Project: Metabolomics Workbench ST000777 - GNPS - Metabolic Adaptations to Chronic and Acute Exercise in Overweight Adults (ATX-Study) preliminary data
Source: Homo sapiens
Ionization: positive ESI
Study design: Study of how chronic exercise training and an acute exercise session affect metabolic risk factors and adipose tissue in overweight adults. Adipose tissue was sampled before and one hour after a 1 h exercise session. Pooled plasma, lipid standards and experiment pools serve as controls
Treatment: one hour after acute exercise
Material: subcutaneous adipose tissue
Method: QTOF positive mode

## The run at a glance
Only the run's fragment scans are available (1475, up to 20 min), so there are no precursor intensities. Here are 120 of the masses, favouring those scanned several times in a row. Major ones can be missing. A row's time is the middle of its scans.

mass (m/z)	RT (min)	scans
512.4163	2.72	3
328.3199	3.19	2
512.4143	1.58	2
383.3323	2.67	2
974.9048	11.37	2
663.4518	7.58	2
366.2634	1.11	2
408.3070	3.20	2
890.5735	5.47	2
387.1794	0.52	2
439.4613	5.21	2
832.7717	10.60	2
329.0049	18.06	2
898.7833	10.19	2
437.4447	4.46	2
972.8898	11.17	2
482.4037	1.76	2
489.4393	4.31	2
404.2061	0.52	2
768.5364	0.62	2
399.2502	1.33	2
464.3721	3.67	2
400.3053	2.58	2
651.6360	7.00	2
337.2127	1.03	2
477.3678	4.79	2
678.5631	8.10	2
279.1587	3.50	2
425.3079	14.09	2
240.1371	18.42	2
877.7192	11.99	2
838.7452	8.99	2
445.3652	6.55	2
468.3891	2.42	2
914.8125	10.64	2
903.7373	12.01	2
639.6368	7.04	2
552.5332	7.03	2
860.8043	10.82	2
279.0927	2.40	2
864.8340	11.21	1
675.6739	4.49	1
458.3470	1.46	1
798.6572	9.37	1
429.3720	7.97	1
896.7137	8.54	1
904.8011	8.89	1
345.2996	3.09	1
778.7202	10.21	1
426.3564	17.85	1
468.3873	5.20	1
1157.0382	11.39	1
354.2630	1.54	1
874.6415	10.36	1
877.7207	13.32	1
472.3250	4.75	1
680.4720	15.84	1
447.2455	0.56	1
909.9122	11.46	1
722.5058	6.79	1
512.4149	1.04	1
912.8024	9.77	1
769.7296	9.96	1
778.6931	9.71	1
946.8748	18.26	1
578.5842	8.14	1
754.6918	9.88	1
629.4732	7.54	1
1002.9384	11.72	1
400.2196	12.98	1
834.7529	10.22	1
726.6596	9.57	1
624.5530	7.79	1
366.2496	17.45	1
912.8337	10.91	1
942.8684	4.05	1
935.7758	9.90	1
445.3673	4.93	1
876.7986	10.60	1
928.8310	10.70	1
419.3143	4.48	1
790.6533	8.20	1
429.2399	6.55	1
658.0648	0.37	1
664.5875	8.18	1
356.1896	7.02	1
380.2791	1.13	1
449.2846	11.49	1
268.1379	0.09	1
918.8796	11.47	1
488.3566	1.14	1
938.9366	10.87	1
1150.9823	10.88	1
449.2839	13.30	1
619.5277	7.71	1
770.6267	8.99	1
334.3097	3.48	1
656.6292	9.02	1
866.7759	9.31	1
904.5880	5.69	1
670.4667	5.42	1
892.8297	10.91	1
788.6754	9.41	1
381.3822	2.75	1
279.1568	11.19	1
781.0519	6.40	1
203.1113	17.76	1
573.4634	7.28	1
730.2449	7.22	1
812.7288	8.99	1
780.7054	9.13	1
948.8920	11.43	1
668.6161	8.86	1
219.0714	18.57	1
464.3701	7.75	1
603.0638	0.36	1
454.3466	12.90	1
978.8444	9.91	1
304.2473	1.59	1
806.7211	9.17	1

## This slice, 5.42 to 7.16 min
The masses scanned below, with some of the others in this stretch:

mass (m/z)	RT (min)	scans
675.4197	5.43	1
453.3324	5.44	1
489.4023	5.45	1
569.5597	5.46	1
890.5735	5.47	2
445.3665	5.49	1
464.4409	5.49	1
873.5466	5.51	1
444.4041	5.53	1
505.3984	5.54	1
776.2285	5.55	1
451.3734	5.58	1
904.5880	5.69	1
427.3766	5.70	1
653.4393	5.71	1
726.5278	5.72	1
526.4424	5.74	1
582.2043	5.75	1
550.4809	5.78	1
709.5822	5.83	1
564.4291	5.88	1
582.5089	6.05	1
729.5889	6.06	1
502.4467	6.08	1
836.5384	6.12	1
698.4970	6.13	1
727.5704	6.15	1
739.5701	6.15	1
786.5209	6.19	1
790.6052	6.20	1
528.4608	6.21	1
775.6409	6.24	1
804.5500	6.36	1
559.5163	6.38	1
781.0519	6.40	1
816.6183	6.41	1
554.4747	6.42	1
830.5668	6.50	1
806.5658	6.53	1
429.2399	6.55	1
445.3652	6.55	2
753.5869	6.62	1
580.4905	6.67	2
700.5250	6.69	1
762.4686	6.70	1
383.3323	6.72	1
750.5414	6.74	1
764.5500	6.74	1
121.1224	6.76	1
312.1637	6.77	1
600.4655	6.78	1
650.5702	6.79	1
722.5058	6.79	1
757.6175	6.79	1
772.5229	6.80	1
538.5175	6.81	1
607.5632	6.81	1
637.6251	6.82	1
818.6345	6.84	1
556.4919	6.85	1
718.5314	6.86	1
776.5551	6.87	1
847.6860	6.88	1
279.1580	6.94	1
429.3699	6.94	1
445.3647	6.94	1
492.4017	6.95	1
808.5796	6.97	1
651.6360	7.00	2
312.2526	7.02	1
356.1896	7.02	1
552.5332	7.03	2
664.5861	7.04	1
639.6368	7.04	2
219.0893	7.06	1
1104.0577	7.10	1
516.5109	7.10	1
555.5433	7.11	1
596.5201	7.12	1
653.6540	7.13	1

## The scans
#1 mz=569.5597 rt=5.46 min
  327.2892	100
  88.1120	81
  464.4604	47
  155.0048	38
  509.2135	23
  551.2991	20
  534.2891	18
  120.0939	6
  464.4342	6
Ranked ion formulas (unconfirmed): C35H73N2O3+ 0.59. The first would be C35H72N2O3 as [M+H]+. Under C35H73N2O3+: assigned ions: 327.2892 C20H39O3+, 88.1120 C5H14N+. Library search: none.

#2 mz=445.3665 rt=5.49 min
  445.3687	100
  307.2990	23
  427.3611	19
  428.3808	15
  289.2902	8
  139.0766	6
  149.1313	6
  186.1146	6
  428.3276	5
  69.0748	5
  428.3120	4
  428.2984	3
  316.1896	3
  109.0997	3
Best ion formula, uncertain: C29H49O3+.

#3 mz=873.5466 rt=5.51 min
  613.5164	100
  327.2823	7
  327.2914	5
A weak lead: PI 37:4, C46H81O13P, [M+H]+.
Fragment ions: 613.5164 C40H69O4+

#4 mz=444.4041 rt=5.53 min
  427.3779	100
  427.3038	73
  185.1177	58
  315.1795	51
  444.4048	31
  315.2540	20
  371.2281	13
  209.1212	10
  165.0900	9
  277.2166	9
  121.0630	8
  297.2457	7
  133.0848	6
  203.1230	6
Best ion formula, uncertain: C26H54NO4+. Another ion of the same compound would help confirm this.
Fragment ions: 185.1177 C10H17O3+; 315.2540 C18H35O4+ loss of C8H19N; 427.3779 C26H51O4+ loss of NH3; 444.4048 precursor

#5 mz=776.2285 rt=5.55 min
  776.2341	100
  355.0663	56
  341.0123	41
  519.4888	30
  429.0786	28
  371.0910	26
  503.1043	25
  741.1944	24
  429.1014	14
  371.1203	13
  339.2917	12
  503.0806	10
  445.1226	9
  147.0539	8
Likely siloxane background ion. A better scan would help confirm this.

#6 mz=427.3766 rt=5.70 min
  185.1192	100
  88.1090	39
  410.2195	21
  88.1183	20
Best ion formula, uncertain: C26H51O4+.

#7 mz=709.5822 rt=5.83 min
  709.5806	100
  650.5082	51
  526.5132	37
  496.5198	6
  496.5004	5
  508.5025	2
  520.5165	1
Neutral losses: C3H9N to 650.5082. Ranked ion formulas (unconfirmed): C38H82N2O7P+ 0.16. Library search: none.

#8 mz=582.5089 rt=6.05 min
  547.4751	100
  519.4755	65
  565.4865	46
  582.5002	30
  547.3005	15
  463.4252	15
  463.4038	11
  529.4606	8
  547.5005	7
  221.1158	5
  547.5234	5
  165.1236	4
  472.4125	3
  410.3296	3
Neutral losses: NH3 to 565.4865, H2O + NH3 to 547.4751. No formula scored well. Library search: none.

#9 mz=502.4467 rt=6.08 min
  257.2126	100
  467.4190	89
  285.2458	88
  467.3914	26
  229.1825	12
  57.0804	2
Ion C29H60NO5+, likely [M+NH4]+ of C29H56O5; structure open.

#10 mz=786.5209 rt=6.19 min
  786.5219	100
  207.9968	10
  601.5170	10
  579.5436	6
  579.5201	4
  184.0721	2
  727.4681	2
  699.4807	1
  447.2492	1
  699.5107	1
Ion C40H78NNaO10P+, likely [M+Na]+ of C40H78NO10P; structure open.

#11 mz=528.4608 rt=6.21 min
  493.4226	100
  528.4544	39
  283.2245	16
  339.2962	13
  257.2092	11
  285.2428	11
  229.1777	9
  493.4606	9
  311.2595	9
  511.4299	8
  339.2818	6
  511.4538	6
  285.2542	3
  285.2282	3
Ranked ion formulas (unconfirmed): C31H62NO5+ 0.37. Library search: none.

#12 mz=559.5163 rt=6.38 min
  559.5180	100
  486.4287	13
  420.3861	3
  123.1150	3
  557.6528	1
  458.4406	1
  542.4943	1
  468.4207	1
Ranked ion formulas (unconfirmed): C36H67N2O2+ 0.43. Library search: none.

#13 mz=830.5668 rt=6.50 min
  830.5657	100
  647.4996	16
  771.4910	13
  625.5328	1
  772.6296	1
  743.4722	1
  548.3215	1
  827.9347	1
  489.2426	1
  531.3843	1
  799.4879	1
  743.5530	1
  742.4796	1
Ion C48H81NO8P+, likely [M]+ of C48H81NO8P; structure open.
Fragment ions: 489.2426 C27H38O6P+; 830.5657 precursor

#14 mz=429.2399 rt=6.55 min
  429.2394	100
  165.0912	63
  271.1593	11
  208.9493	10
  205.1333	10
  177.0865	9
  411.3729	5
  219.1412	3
Ranked ion formulas (unconfirmed): C21H37N2O5S+ 0.11. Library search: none.

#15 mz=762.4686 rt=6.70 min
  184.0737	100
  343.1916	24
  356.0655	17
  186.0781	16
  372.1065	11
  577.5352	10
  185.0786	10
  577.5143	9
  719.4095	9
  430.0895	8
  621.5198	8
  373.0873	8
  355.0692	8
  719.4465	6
Probably PS O-36:8, C42H68NO9P, as [M+H]+.
Fragment ions: 184.0737 C5H15NO4P+; 343.1916 C21H27O4+; 356.0655 C15H17O8P+•; 577.5352 C41H69O+ loss of CNO8P

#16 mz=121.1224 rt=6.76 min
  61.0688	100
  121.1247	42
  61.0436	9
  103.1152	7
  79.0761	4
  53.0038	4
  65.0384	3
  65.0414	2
Best ion formula, uncertain: C6H17O2+. Much of the strong signal is not assigned to this ion.

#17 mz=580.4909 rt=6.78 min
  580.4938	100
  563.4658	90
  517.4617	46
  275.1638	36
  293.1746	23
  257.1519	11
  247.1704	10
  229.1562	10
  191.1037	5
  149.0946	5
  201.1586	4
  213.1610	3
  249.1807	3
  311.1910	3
Ion C35H66NO5+, likely [M+NH4]+ of C35H62O5; structure open.
Fragment ions: 247.1704 C16H23O2+; 275.1638 C17H23O3+; 293.1746 C17H25O4+; 517.4617 C34H61O3+ loss of CH5NO2; 563.4658 C35H63O5+ loss of NH3; 580.4938 precursor

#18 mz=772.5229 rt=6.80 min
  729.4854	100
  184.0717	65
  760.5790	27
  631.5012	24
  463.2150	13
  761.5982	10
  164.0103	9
Best ion formula, uncertain: C43H76NNaO7P+.
Fragment ions: 729.4854 C41H71NaO7P+ loss of C2H5N

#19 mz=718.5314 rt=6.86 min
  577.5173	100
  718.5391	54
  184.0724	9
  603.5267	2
Best ion formula, uncertain: C39H77NO8P+. A better scan would help confirm this.
Fragment ions: 184.0724 C5H15NO4P+; 577.5173 C37H69O4+ loss of C2H8NO4P; 718.5391 precursor

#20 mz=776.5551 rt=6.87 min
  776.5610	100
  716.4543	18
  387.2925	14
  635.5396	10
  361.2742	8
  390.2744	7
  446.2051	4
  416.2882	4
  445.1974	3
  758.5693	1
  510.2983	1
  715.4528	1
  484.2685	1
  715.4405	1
Composition C45H79NO7P+; not identified further.
Fragment ions: 361.2742 C23H37O3+; 387.2925 C28H37N+•; 390.2744 C24H38O4+•; 510.2983 C27H45NO6P+; 635.5396 C43H71O3+ loss of C2H8NO4P; 776.5610 precursor

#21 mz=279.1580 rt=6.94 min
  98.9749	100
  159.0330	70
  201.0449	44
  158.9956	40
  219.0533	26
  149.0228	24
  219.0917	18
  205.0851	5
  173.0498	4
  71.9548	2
Likely calcium adduct ion: CaC10H27N2O4+.

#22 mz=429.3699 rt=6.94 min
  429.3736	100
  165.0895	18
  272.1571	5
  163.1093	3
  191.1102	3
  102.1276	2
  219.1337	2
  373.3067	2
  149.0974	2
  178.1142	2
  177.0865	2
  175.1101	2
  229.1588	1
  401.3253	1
Best ion formula, uncertain: C29H49O2+. A better scan would help confirm this.

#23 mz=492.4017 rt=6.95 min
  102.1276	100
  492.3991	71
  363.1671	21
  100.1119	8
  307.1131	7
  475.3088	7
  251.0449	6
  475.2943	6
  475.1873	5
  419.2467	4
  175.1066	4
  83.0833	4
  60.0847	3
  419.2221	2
Small ions: 102.1276 C6H16N+, 100.1119 C6H14N+. No formula scored well. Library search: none.

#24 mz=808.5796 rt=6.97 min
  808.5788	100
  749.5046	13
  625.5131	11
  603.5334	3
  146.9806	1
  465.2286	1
Best ion formula, uncertain: C44H84NNaO8P+.

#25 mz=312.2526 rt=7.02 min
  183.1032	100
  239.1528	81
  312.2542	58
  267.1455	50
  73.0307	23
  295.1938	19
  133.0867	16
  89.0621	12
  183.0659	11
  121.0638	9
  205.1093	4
Composition C18H34NO3+; not identified further.

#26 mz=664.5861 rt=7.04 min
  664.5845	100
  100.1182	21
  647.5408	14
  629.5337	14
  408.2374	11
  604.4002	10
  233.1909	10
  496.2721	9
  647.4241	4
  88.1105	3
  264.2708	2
Best ion formula, uncertain: C41H78NO5+. A better scan would help confirm this.

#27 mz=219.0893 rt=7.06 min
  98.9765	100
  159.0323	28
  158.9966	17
Likely metal adduct ion.

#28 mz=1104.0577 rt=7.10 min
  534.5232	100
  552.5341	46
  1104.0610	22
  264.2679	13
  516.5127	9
Best ion formula, uncertain: C70H139N2O6+. Much of the strong signal is not assigned to this ion.

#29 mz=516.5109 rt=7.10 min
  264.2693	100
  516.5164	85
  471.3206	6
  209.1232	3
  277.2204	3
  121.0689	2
A weak lead: Cer 35:1;O2, C35H69NO3, [M+H-2H2O]+.
Fragment ions: 264.2693 C18H34N+; 516.5164 precursor

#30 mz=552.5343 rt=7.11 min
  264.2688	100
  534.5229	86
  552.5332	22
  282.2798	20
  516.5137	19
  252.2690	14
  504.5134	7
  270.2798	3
Comes out with scan 29, and the two masses fit one molecule, C35H69NO3, as [M+H-2H2O]+ there and [M+H]+ here. Lipid: Cer 18:1;O2/17:0 (C35H69NO3, [M+H]+). Double-bond positions are not determined.
Fragment ions: 252.2690 C17H34N+; 264.2688 C18H34N+; 282.2798 C18H36NO+; 504.5134 C34H66NO+ loss of CH4O2; 516.5137 C35H66NO+ loss of 2 H2O; 534.5229 C35H68NO2+ loss of H2O; 552.5332 precursor

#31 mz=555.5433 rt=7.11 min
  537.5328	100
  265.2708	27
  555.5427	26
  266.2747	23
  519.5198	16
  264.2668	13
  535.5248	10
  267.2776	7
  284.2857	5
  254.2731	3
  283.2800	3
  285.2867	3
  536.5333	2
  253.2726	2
Neutral losses: H2O to 537.5328. Ranked ion formulas (unconfirmed): C34H71N2O3+ 0.64. The first would be C34H70N2O3 as [M+H]+. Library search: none.

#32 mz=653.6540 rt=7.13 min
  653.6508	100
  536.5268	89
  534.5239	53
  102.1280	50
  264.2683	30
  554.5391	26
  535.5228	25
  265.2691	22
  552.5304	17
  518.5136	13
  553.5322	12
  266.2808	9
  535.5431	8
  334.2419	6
Small ions: 102.1280 C6H16N+. Ranked ion formulas (unconfirmed): C41H85N2O3+ 0.45. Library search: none.

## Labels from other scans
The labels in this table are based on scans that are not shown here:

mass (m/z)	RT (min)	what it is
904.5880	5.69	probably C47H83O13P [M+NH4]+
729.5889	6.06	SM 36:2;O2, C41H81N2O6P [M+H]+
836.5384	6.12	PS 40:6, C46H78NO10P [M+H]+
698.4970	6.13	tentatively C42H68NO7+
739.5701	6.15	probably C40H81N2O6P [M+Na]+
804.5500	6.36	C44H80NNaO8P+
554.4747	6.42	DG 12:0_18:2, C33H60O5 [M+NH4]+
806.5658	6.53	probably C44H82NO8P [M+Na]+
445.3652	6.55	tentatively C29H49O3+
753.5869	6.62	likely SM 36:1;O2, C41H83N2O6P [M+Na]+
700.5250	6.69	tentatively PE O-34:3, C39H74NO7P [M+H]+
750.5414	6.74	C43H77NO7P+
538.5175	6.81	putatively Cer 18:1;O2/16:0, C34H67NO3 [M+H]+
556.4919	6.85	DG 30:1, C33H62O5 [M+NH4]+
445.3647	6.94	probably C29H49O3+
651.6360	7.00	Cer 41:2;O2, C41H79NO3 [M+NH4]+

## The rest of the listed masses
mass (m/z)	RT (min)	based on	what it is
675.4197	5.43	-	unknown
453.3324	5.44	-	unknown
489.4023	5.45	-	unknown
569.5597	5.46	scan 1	unknown
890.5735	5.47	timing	probably [M+NH4]+ of the molecule that gives 873.5466 (tentatively PI 37:4)
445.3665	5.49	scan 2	tentatively C29H49O3+
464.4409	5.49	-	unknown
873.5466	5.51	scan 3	tentatively PI 37:4, C46H81O13P [M+H]+
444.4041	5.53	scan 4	tentatively C26H54NO4+
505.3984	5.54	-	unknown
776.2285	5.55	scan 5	probably a siloxane background ion
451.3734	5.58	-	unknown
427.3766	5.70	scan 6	tentatively C26H51O4+
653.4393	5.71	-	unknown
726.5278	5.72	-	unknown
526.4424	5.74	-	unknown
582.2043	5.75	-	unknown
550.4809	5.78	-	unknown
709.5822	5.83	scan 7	unknown
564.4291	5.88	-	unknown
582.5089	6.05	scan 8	unknown
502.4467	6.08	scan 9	probably C29H56O5 [M+NH4]+
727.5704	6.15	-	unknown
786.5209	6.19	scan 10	probably C40H78NO10P [M+Na]+
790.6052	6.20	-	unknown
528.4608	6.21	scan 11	unknown
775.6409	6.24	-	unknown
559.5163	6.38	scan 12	unknown
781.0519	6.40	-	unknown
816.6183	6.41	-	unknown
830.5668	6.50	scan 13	probably C48H81NO8P [M]+
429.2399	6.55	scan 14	unknown
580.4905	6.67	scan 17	probably C35H62O5 [M+NH4]+
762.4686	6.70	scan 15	likely PS O-36:8, C42H68NO9P [M+H]+
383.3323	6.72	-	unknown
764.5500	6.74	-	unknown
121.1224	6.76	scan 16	tentatively C6H17O2+ (the spectrum may be mixed)
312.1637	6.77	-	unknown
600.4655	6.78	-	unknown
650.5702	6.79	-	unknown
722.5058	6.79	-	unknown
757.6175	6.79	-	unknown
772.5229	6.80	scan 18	tentatively C43H76NNaO7P+
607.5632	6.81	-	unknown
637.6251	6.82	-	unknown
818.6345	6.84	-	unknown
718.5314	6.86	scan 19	tentatively C39H77NO8P+
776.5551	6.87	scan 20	C45H79NO7P+
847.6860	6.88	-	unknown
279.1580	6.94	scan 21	probably a calcium adduct ion
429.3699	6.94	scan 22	tentatively C29H49O2+
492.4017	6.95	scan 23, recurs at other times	unknown (perhaps background, or a peak's tail)
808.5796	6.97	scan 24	tentatively C44H84NNaO8P+
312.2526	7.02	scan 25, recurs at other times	probably C18H34NO3+ (perhaps background, or a peak's tail)
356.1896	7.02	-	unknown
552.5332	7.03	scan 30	Cer 18:1;O2/17:0, C35H69NO3 [M+H]+
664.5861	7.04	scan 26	tentatively C41H78NO5+
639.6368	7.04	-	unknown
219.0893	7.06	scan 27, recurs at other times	probably a metal adduct ion (perhaps background, or a peak's tail)
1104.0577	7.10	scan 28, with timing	probably [2M+H]+ of the molecule that gives 552.5332 (Cer 18:1;O2/17:0)
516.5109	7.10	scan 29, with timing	probably [M+H-2H2O]+ of the molecule that gives 552.5332 (Cer 18:1;O2/17:0)
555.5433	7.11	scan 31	unknown
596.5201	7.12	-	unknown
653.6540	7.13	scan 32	unknown

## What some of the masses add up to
- At 5.51 min, 2 masses probably come from one molecule, tentatively PI 37:4 (C46H81O13P): 873.5466 [M+H]+ and 890.5735 [M+NH4]+.
- At 7.03 min, 3 masses probably come from one molecule, Cer 18:1;O2/17:0 (C35H69NO3): 552.5332 [M+H]+, 516.5109 [M+H-2H2O]+ and 1104.0577 [2M+H]+.